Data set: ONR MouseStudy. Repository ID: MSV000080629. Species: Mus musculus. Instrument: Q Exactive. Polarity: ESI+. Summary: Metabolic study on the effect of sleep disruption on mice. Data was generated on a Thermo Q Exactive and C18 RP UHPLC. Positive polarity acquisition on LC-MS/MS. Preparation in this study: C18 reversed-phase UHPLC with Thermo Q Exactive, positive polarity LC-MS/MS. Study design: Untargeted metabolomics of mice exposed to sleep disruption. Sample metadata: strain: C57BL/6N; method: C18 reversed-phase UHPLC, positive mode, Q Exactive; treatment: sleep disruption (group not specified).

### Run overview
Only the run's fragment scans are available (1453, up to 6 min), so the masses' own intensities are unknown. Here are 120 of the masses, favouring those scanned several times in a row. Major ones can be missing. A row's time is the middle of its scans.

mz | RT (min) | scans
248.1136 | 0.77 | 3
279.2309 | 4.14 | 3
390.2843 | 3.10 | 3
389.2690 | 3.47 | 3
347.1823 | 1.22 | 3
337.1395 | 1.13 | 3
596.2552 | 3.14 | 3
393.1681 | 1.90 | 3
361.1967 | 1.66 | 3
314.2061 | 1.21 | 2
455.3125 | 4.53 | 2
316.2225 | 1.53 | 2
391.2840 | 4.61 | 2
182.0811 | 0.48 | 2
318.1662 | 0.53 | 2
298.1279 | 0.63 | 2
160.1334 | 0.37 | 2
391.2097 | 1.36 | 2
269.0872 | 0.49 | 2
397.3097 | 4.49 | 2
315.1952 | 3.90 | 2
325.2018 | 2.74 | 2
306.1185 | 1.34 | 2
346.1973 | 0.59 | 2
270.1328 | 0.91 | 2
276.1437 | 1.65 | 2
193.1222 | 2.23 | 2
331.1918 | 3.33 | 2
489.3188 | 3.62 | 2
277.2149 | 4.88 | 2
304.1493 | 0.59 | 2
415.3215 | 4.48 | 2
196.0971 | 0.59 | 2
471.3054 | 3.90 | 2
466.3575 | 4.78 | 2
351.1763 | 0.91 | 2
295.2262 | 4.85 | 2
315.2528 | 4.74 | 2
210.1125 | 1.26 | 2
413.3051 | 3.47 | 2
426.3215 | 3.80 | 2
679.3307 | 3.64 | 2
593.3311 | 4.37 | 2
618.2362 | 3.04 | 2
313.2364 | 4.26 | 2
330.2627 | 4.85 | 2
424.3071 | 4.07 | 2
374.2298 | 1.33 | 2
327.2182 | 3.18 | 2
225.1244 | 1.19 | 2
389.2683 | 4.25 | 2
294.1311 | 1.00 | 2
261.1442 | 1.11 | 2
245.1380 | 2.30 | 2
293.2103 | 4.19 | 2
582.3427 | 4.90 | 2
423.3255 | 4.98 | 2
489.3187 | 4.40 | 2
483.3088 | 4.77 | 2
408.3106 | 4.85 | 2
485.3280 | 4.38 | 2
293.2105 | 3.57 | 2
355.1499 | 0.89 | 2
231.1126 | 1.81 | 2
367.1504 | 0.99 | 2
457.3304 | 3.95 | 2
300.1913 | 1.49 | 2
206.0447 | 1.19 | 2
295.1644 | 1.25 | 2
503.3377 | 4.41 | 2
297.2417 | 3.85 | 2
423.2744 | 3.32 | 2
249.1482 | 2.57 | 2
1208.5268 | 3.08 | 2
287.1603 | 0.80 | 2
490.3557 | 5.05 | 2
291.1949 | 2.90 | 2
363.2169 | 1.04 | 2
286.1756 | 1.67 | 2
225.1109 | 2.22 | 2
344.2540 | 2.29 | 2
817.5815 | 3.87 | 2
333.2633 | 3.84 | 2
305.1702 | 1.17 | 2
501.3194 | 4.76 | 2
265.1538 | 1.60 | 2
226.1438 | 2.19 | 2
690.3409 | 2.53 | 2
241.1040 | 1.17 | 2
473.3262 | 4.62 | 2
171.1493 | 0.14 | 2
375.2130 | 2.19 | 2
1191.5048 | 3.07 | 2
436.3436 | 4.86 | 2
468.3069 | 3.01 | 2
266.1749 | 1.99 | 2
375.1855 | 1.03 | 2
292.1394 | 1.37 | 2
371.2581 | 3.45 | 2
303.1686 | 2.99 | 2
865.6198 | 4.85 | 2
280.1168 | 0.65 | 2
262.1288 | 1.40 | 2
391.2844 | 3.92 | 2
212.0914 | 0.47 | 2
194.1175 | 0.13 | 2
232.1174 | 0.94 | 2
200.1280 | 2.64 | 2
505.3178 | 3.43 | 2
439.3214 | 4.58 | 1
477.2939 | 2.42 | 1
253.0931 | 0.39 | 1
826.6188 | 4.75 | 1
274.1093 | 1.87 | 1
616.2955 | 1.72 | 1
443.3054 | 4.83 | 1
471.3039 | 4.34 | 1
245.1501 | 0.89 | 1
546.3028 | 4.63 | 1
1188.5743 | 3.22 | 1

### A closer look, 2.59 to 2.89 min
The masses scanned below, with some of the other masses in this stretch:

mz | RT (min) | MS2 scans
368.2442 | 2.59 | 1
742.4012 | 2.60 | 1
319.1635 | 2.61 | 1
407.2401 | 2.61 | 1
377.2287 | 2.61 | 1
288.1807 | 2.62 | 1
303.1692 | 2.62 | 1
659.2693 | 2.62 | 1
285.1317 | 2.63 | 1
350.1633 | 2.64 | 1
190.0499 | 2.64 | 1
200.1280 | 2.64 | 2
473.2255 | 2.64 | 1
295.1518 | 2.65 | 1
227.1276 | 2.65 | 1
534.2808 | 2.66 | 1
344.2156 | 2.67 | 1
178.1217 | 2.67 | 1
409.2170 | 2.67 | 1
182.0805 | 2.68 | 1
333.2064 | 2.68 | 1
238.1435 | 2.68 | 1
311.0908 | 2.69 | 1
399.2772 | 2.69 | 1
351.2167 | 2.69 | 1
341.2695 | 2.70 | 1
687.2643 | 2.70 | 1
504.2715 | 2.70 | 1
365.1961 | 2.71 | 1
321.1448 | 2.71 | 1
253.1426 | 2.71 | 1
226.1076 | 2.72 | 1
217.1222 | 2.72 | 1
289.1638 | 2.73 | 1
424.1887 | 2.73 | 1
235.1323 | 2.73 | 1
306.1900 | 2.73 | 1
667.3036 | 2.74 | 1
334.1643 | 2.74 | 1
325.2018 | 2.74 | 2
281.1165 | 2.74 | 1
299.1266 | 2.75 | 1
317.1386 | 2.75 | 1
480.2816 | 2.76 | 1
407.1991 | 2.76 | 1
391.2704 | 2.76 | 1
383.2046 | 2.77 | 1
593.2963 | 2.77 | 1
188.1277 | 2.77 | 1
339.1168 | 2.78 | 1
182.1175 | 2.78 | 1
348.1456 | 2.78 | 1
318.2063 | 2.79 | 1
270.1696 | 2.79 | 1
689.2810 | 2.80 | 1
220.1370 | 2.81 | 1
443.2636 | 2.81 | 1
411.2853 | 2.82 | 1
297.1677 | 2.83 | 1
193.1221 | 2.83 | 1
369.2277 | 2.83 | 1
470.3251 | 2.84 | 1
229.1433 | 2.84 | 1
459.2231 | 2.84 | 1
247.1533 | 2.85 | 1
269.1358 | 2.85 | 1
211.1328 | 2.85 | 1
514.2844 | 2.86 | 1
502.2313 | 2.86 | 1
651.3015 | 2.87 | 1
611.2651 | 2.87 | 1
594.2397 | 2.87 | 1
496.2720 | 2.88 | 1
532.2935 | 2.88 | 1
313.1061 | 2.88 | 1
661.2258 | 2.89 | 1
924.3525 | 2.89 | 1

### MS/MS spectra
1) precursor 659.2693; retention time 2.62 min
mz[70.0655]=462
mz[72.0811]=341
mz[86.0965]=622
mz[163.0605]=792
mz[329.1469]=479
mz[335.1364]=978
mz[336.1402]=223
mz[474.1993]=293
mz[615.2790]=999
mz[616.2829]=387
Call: Neutral losses: CO2 to 615.2790. By mass alone: 86.0965 C5H12N+, 72.0811 C4H10N+, 70.0655 C4H8N+. No confident formula. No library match.

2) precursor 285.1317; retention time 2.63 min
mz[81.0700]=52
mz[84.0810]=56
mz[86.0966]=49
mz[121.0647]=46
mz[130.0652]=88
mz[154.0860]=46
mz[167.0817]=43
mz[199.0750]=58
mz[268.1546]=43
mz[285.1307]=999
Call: By mass alone: 130.0652 C9H8N+, 86.0966 C5H12N+, 84.0810 C5H10N+, 81.0700 C6H9+. No confident formula. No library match.

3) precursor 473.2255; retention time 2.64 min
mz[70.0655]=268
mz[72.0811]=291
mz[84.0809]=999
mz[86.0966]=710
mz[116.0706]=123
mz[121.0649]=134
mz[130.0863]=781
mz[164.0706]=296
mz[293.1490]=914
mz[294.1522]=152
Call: By mass alone: 116.0706 C5H10NO2+, 86.0966 C5H12N+, 84.0809 C5H10N+, 72.0811 C4H10N+, 70.0655 C4H8N+. No confident formula. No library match.

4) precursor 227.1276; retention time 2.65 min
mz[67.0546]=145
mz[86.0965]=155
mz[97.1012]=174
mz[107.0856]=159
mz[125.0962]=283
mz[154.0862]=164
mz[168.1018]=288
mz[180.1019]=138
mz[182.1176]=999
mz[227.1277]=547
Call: By mass alone: 107.0856 C8H11+, 97.1012 C7H13+, 86.0965 C5H12N+, 67.0546 C5H7+. No confident formula. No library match.

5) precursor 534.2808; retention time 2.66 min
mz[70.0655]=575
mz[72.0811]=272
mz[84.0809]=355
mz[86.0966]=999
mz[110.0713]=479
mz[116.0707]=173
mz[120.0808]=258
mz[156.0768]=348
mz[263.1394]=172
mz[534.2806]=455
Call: By mass alone: 120.0808 C8H10N+, 116.0707 C5H10NO2+, 86.0966 C5H12N+, 84.0809 C5H10N+, 72.0811 C4H10N+, 70.0655 C4H8N+. Candidate ion formulas, none certain: C27H40N3O8+ 0.29. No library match.

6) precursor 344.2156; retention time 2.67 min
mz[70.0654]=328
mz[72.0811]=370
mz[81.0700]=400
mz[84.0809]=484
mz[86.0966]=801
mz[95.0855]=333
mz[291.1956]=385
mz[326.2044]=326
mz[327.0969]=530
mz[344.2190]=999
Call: Neutral losses: H2O to 326.2044. By mass alone: 95.0855 C7H11+, 86.0966 C5H12N+, 84.0809 C5H10N+, 81.0700 C6H9+, 72.0811 C4H10N+, 70.0654 C4H8N+. No confident formula. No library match.

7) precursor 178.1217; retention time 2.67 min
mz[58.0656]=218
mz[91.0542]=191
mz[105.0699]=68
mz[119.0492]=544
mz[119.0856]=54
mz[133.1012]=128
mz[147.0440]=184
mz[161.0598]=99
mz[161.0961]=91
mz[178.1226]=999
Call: Ion formula C11H16NO+; adduct and structure open.
Ranked candidates for C11H16NO [M]+: (2-formylphenyl)methyl-trimethylazanium, C[N+](C)(C)Cc1ccccc1C=O: 0.16; trimethyl(phenacyl)azanium, C[N+](C)(C)CC(=O)c1ccccc1: 0.09; (3-formylphenyl)methyl-trimethylazanium, C[N+](C)(C)Cc1cccc(C=O)c1: 0.06; something else: 0.69
Annotated peaks: 58.0656: C3H8N+; 91.0542: C7H7+; 105.0699: C8H9+; 119.0492: C8H7O+; 119.0856: C9H11+; 161.0961: C11H13O+; 178.1226: precursor

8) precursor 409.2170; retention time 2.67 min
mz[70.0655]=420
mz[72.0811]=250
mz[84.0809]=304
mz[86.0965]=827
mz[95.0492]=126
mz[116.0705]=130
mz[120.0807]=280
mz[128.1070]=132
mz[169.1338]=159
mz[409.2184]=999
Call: By mass alone: 120.0807 C8H10N+, 116.0705 C5H10NO2+, 86.0965 C5H12N+, 84.0809 C5H10N+, 72.0811 C4H10N+, 70.0655 C4H8N+. No confident formula. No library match.

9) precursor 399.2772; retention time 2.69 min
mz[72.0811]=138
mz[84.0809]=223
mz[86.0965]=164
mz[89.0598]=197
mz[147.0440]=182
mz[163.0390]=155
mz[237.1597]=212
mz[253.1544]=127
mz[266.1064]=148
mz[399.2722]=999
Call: By mass alone: 89.0598 C4H9O2+, 86.0965 C5H12N+, 84.0809 C5H10N+, 72.0811 C4H10N+. No confident formula. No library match.

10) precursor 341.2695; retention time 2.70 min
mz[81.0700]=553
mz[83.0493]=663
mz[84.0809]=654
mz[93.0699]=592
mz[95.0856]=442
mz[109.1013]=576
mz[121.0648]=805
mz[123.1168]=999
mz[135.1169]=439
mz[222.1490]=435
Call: By mass alone: 135.1169 C10H15+, 123.1168 C9H15+, 109.1013 C8H13+, 95.0856 C7H11+, 93.0699 C7H9+, 84.0809 C5H10N+, 81.0700 C6H9+. No confident formula. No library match.

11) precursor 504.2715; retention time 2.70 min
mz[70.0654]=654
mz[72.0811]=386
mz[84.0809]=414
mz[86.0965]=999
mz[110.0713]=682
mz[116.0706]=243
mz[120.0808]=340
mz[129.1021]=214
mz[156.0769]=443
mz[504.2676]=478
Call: By mass alone: 120.0808 C8H10N+, 116.0706 C5H10NO2+, 86.0965 C5H12N+, 84.0809 C5H10N+, 72.0811 C4H10N+, 70.0654 C4H8N+. No confident formula. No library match.

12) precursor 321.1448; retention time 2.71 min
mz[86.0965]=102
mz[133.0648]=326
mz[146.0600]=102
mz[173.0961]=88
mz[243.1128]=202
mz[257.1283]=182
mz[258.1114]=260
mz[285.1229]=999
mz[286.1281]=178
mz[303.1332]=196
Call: Tentative composition C16H21N2O5+.
Annotated peaks: 86.0965: C5H12N+; 133.0648: C9H9O+; 146.0600: C9H8NO+; 173.0961: C12H13O+; 243.1128: C14H15N2O2+; 257.1283: C15H17N2O2+; 258.1114: C15H16NO3+; 285.1229: C16H17N2O3+; 303.1332: C16H19N2O4+

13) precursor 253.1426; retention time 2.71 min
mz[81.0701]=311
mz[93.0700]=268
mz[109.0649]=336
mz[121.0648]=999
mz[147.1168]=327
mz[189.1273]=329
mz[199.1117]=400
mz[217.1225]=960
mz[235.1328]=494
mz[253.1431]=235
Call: Ion formula C14H21O4+; adduct and structure open.
Annotated peaks: 81.0701: C6H9+; 93.0700: C7H9+; 109.0649: C7H9O+; 121.0648: C8H9O+; 189.1273: C13H17O+; 199.1117: C14H15O+; 217.1225: C14H17O2+; 235.1328: C14H19O3+; 253.1431: precursor

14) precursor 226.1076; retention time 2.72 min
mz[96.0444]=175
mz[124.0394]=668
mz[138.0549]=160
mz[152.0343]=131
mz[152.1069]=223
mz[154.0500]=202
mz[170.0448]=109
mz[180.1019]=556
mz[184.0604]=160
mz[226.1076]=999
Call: C11H16NO4+; most likely C11H15NO4 as [M+H]+. No structure assigned.
Annotated peaks: 96.0444: C5H6NO+; 124.0394: C6H6NO2+; 138.0549: C7H8NO2+; 152.0343: C7H6NO3+; 152.1069: C9H14NO+; 154.0500: C7H8NO3+; 170.0448: C7H8NO4+; 180.1019: C10H14NO2+; 184.0604: C8H10NO4+; 226.1076: precursor

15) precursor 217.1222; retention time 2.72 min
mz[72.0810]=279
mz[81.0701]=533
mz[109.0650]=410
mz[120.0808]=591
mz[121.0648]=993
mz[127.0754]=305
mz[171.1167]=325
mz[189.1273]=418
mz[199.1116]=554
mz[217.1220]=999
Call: Neutral losses: H2O to 199.1116, CO to 189.1273, CH2O2 to 171.1167. By mass alone: 171.1167 C13H15+, 81.0701 C6H9+, 72.0810 C4H10N+. No confident formula. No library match.

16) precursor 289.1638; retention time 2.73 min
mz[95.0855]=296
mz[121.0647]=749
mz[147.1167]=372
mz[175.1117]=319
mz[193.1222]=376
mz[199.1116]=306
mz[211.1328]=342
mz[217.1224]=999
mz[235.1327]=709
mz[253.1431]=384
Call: C14H25O6+; most likely C14H24O6 as [M+H]+. No structure assigned.
Ranked candidates for C14H24O6 [M+H]+: 3,10-dihydroxy-4,9-dimethyldodec-6-enedioic acid, CC(CC=CCC(C)C(O)CC(=O)O)C(O)CC(=O)O: 0.30; something else: 0.70
Annotated peaks: 95.0855: C7H11+; 121.0647: C8H9O+; 175.1117: C12H15O+; 193.1222: C12H17O2+; 199.1116: C14H15O+; 211.1328: C12H19O3+; 217.1224: C14H17O2+; 235.1327: C14H19O3+; 253.1431: C14H21O4+

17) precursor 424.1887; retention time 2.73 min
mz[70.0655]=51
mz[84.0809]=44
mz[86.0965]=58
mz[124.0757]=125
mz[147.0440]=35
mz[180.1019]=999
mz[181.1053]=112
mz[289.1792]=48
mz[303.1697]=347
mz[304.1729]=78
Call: By mass alone: 86.0965 C5H12N+, 70.0655 C4H8N+. Candidate ion formulas, none certain: C20H30N3O5S+ 0.12. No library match.

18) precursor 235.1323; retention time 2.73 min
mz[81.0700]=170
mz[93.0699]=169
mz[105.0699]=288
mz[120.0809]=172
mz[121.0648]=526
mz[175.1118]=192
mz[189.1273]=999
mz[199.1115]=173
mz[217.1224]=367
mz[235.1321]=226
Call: Formula only (level 4): ion C14H19O3+; adduct uncertain.
Annotated peaks: 81.0700: C6H9+; 93.0699: C7H9+; 105.0699: C8H9+; 121.0648: C8H9O+; 175.1118: C12H15O+; 189.1273: C13H17O+; 199.1115: C14H15O+; 217.1224: C14H17O2+; 235.1321: precursor

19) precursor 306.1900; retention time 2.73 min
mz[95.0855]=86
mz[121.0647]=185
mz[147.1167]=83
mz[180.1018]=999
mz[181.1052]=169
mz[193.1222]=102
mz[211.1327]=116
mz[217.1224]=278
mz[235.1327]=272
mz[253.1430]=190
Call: Elutes with scan 16, and together they fit one molecule, C14H24O6, as [M+H]+ there and [M+NH4]+ here. That would make the ion C14H28NO6+.

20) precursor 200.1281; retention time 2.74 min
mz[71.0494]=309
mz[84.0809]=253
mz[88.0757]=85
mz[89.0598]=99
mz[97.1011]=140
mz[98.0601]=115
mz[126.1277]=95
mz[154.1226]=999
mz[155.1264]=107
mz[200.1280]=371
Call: Ion formula C10H18NO3+; adduct and structure open.
Ranked candidates for C10H17NO3 [M+H]+: CC(C)CC1=NC(C)(C(C)O)OC1=O: 0.15; something else: 0.85
Annotated peaks: 71.0494: C4H7O+; 84.0809: C5H10N+; 88.0757: C4H10NO+; 89.0598: C4H9O2+; 97.1011: C7H13+; 98.0601: C5H8NO+; 126.1277: C8H16N+; 154.1226: C9H16NO+; 200.1280: precursor

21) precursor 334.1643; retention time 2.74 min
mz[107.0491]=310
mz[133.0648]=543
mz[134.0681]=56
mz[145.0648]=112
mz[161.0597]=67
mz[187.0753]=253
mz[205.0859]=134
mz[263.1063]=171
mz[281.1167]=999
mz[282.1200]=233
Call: C18H24NO5+; most likely C18H20O5 as [M+NH4]+. No structure assigned.
Annotated peaks: 107.0491: C7H7O+; 133.0648: C9H9O+; 145.0648: C10H9O+; 161.0597: C10H9O2+; 187.0753: C12H11O2+; 205.0859: C12H13O3+; 263.1063: C18H15O2+; 281.1167: C18H17O3+

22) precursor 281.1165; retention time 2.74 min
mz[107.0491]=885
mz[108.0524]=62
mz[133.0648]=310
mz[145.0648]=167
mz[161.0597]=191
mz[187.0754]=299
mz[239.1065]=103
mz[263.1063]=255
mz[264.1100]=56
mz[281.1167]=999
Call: Elutes with scan 21, and together they fit one molecule, C18H20O5, as [M+NH4]+ there and [M+H-2H2O]+ here. So this ion is probably C18H17O3+.
Annotated peaks: 107.0491: C7H7O+; 133.0648: C9H9O+; 145.0648: C10H9O+; 161.0597: C10H9O2+; 187.0754: C12H11O2+; 239.1065: C16H15O2+; 263.1063: C18H15O2+; 281.1167: precursor

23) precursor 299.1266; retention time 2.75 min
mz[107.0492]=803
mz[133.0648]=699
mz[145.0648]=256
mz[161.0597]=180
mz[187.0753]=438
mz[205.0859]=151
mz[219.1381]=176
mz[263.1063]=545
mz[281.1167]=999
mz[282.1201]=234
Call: Comes out with scan 21, and the two masses fit one molecule, C18H20O5, as [M+NH4]+ there and [M+H-H2O]+ here. Going by this scan only: [M+H]+ of C18H18O4. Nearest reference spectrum Enterolactone, O=C1OCC(Cc2cccc(O)c2)C1Cc1cccc(O)c1; the fit is partial, so an isomer is as likely.
Annotated peaks: 107.0492: C7H7O+; 133.0648: C9H9O+; 145.0648: C10H9O+; 161.0597: C10H9O2+; 187.0753: C12H11O2+; 205.0859: C12H13O3+; 263.1063: C18H15O2+; 281.1167: C18H17O3+

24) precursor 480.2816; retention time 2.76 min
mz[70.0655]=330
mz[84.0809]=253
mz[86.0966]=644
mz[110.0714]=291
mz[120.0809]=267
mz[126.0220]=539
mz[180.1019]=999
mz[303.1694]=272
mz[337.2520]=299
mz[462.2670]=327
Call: By mass alone: 120.0809 C8H10N+, 86.0966 C5H12N+, 84.0809 C5H10N+, 70.0655 C4H8N+. No confident formula. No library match.

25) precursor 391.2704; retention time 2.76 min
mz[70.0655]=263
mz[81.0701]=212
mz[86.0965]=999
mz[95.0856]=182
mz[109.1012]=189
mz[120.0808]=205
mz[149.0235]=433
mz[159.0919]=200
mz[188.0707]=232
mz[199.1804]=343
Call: By mass alone: 120.0808 C8H10N+, 109.1012 C8H13+, 95.0856 C7H11+, 86.0965 C5H12N+, 81.0701 C6H9+, 70.0655 C4H8N+. Candidate ion formulas, none certain: C21H35N4O3+ 0.28. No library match.

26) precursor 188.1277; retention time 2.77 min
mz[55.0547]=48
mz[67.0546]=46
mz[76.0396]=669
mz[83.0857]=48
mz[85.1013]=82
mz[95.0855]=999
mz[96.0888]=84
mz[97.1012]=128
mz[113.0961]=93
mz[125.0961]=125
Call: C9H18NO3+; most likely C9H17NO3 as [M+H]+. No structure assigned. Likely class: Carboxylic acids and derivatives.
Ranked candidates for C9H17NO3 [M+H]+: N-Heptanoylglycine, CCCCCCC(=O)NCC(=O)O: 0.46; 4-methylhexanoylglycine, CCC(C)CCC(=O)NCC(=O)O: 0.14; CC(C)CCCC(=O)NCC(=O)O (in silico): 0.04; something else: 0.36
Annotated peaks: 55.0547: C4H7+; 67.0546: C5H7+; 76.0396: C2H6NO2+; 83.0857: C6H11+; 85.1013: C6H13+; 95.0855: C7H11+; 97.1012: C7H13+; 113.0961: C7H13O+; 125.0961: C8H13O+

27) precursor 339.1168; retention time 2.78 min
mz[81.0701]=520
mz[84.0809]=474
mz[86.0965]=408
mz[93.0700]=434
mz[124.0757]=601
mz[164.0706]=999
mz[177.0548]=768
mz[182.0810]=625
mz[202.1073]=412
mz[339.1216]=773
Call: By mass alone: 93.0700 C7H9+, 86.0965 C5H12N+, 84.0809 C5H10N+, 81.0701 C6H9+. No confident formula. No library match.

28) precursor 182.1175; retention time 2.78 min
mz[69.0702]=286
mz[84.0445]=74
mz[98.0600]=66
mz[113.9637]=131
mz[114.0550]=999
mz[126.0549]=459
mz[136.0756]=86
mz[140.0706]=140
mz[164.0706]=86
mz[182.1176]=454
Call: C10H16NO2+; most likely C10H15NO2 as [M+H]+. No structure assigned.
Annotated peaks: 69.0702: C5H9+; 84.0445: C4H6NO+; 98.0600: C5H8NO+; 114.0550: C5H8NO2+; 126.0549: C6H8NO2+; 136.0756: C8H10NO+; 140.0706: C7H10NO2+; 182.1176: precursor

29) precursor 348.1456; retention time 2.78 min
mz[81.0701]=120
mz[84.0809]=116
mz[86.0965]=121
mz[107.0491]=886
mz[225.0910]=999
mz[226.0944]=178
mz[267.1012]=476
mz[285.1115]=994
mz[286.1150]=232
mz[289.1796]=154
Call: C18H22NO6+; most likely C18H18O6 as [M+NH4]+. No structure assigned.
Annotated peaks: 81.0701: C6H9+; 107.0491: C7H7O+; 225.0910: C15H13O2+; 267.1012: C17H15O3+; 285.1115: C17H17O4+

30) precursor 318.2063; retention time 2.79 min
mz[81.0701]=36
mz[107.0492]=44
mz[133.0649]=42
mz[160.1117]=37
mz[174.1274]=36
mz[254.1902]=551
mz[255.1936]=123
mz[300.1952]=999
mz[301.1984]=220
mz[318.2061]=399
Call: Ion formula C19H28NO3+; adduct and structure open.
Annotated peaks: 107.0492: C7H7O+; 133.0649: C9H9O+; 254.1902: C18H24N+; 300.1952: C19H26NO2+; 318.2061: precursor

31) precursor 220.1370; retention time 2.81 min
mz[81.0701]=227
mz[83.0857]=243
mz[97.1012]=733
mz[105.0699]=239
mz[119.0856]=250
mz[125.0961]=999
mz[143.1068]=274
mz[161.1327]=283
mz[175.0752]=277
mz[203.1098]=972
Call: Ion formula C10H22NO2S+; adduct and structure open. This scan alone may not settle the call.
Annotated peaks: 81.0701: C6H9+; 83.0857: C6H11+; 97.1012: C7H13+; 105.0699: C8H9+; 119.0856: C9H11+; 125.0961: C8H13O+; 143.1068: C8H15O2+; 203.1098: C10H19O2S+

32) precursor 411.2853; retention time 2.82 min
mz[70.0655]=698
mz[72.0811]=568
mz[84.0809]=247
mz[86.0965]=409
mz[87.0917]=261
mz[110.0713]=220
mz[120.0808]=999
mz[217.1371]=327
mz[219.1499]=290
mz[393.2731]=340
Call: C22H39N2O5+; most likely C22H38N2O5 as [M+H]+. No structure assigned. This scan alone may not settle the call.
Annotated peaks: 70.0655: C4H8N+; 72.0811: C4H10N+; 84.0809: C5H10N+; 86.0965: C5H12N+; 87.0917: C4H11N2+; 120.0808: C8H10N+; 219.1499: C13H19N2O+; 393.2731: C22H37N2O4+

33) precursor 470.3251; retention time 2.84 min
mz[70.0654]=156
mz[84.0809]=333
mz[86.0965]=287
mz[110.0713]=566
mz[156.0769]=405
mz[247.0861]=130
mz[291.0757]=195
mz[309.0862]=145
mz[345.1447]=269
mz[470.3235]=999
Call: By mass alone: 86.0965 C5H12N+, 84.0809 C5H10N+, 70.0654 C4H8N+. No confident formula. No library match.

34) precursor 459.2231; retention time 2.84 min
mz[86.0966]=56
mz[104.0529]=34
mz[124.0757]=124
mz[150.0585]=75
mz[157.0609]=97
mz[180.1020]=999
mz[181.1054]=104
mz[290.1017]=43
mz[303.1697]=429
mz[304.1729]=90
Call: By mass alone: 86.0966 C5H12N+. Candidate ion formulas, none certain: C23H31N4O6+ 0.09. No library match.

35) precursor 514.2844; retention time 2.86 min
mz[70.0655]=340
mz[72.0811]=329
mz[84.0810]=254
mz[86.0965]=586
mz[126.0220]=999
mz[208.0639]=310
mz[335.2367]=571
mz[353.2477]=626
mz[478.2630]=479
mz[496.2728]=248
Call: C26H44NO7S+; most likely C26H43NO7S as [M+H]+. No structure assigned. Likely class: Steroids and steroid derivatives.
Ranked candidates for C26H43NO7S [M+H]+: 7-oxo-taurodeoxycholate, CC(CCC(=O)NCCS(=O)(=O)O)C1CCC2C3C(=O)CC4CC(O)CCC4(C)C3CC(O)C12C: 0.11; CC(CCC(=O)NCCS(=O)(=O)O)C1CCC2C3C(=O)C(O)C4CC(O)CCC4(C)C3CCC12C (in silico): 0.06; something else: 0.83
Annotated peaks: 70.0655: C4H8N+; 72.0811: C4H10N+; 84.0810: C5H10N+; 86.0965: C5H12N+; 126.0220: C2H8NO3S+; 208.0639: C7H14NO4S+; 335.2367: C24H31O+; 353.2477: C24H33O2+; 478.2630: C26H40NO5S+; 496.2728: C26H42NO6S+

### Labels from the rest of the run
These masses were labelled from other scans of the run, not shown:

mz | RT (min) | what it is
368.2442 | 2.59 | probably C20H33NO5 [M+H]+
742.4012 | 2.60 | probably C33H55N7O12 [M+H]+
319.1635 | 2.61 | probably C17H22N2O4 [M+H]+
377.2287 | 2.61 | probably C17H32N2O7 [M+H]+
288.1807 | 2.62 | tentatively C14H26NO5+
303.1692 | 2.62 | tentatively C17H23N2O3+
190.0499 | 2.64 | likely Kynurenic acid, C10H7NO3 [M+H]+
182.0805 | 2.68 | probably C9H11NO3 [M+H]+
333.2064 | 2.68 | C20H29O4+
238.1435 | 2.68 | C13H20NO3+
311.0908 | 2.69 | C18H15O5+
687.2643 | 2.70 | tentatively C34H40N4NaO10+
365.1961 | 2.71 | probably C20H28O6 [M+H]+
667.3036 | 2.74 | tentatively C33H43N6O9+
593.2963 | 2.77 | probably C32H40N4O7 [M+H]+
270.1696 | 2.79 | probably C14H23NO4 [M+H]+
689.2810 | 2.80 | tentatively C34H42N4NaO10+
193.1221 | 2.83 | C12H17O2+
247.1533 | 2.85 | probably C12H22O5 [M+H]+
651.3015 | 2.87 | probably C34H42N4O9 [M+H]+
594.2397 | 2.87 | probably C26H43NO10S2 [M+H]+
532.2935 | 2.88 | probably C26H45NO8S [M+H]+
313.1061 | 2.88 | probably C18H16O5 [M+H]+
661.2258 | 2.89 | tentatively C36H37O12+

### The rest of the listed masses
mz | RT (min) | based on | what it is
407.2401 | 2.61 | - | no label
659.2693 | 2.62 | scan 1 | no label
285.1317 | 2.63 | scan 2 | no label
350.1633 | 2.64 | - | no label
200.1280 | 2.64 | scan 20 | C10H18NO3+
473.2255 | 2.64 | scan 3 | no label
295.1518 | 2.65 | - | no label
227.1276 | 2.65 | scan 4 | no label
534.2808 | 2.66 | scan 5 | no label
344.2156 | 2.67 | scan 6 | no label
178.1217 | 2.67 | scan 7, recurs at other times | C11H16NO+ (perhaps background, or a peak's tail)
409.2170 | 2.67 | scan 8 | no label
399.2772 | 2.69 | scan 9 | no label
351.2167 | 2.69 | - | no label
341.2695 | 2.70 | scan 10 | no label
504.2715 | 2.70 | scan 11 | no label
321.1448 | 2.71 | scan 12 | tentatively C16H21N2O5+
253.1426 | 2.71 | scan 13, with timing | probably [M+H-2H2O]+ of the molecule that gives 289.1638 (C14H24O6)
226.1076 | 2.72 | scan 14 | probably C11H15NO4 [M+H]+
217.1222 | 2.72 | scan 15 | no label
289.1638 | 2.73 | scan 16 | probably C14H24O6 [M+H]+
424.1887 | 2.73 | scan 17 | no label
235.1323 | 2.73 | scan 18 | C14H19O3+
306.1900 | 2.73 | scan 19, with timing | probably [M+NH4]+ of the molecule that gives 289.1638 (C14H24O6)
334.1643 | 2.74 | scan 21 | probably C18H20O5 [M+NH4]+
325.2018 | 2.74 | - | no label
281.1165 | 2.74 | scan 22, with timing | probably [M+H-H2O]+ of the molecule that gives 299.1266 (tentatively Enterolactone or an isomer)
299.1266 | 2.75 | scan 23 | tentatively Enterolactone or an isomer, C18H18O4 [M+H]+
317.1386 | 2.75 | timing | probably [M+H]+ of the molecule that gives 334.1643 (C18H20O5)
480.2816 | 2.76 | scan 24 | no label
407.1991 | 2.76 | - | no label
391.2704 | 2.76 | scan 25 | no label
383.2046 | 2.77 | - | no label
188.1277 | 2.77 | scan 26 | probably C9H17NO3 [M+H]+
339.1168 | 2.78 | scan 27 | no label
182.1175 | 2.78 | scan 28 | probably C10H15NO2 [M+H]+
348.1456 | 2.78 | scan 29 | probably C18H18O6 [M+NH4]+
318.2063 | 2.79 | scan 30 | C19H28NO3+
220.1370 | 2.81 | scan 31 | probably C10H22NO2S+
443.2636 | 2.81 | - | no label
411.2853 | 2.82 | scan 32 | probably C22H38N2O5 [M+H]+
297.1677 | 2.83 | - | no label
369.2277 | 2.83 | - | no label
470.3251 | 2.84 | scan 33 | no label
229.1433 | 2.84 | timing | probably [M+H-H2O]+ of the molecule that gives 247.1533 (C12H22O5)
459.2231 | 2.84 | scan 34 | no label
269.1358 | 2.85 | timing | probably [M+Na]+ of the molecule that gives 247.1533 (C12H22O5)
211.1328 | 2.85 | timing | probably [M+H-2H2O]+ of the molecule that gives 247.1533 (C12H22O5)
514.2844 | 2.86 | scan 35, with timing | probably [M+H-H2O]+ of the molecule that gives 532.2935 (C26H45NO8S)
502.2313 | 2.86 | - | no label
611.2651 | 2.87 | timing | probably [M+NH4]+ of the molecule that gives 594.2397 (C26H43NO10S2)
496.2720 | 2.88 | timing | probably [M+H-2H2O]+ of the molecule that gives 532.2935 (C26H45NO8S)
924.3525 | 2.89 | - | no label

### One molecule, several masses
- At 2.73 min, 3 masses probably come from one molecule, C14H24O6: 289.1638 [M+H]+, 306.1900 [M+NH4]+ and 253.1426 [M+H-2H2O]+.
- At 2.74 min, 2 masses probably come from one molecule, C18H20O5: 334.1643 [M+NH4]+ and 317.1386 [M+H]+.
- At 2.75 min, 2 masses probably come from one molecule, tentatively Enterolactone or an isomer (C18H18O4): 299.1266 [M+H]+ and 281.1165 [M+H-H2O]+.
- At 2.85 min, 4 masses probably come from one molecule, C12H22O5: 247.1533 [M+H]+, 269.1358 [M+Na]+, 229.1433 [M+H-H2O]+ and 211.1328 [M+H-2H2O]+.
- At 2.87 min, 2 masses probably come from one molecule, C26H43NO10S2: 594.2397 [M+H]+ and 611.2651 [M+NH4]+.
- At 2.88 min, 3 masses probably come from one molecule, C26H45NO8S: 532.2935 [M+H]+, 514.2844 [M+H-H2O]+ and 496.2720 [M+H-2H2O]+.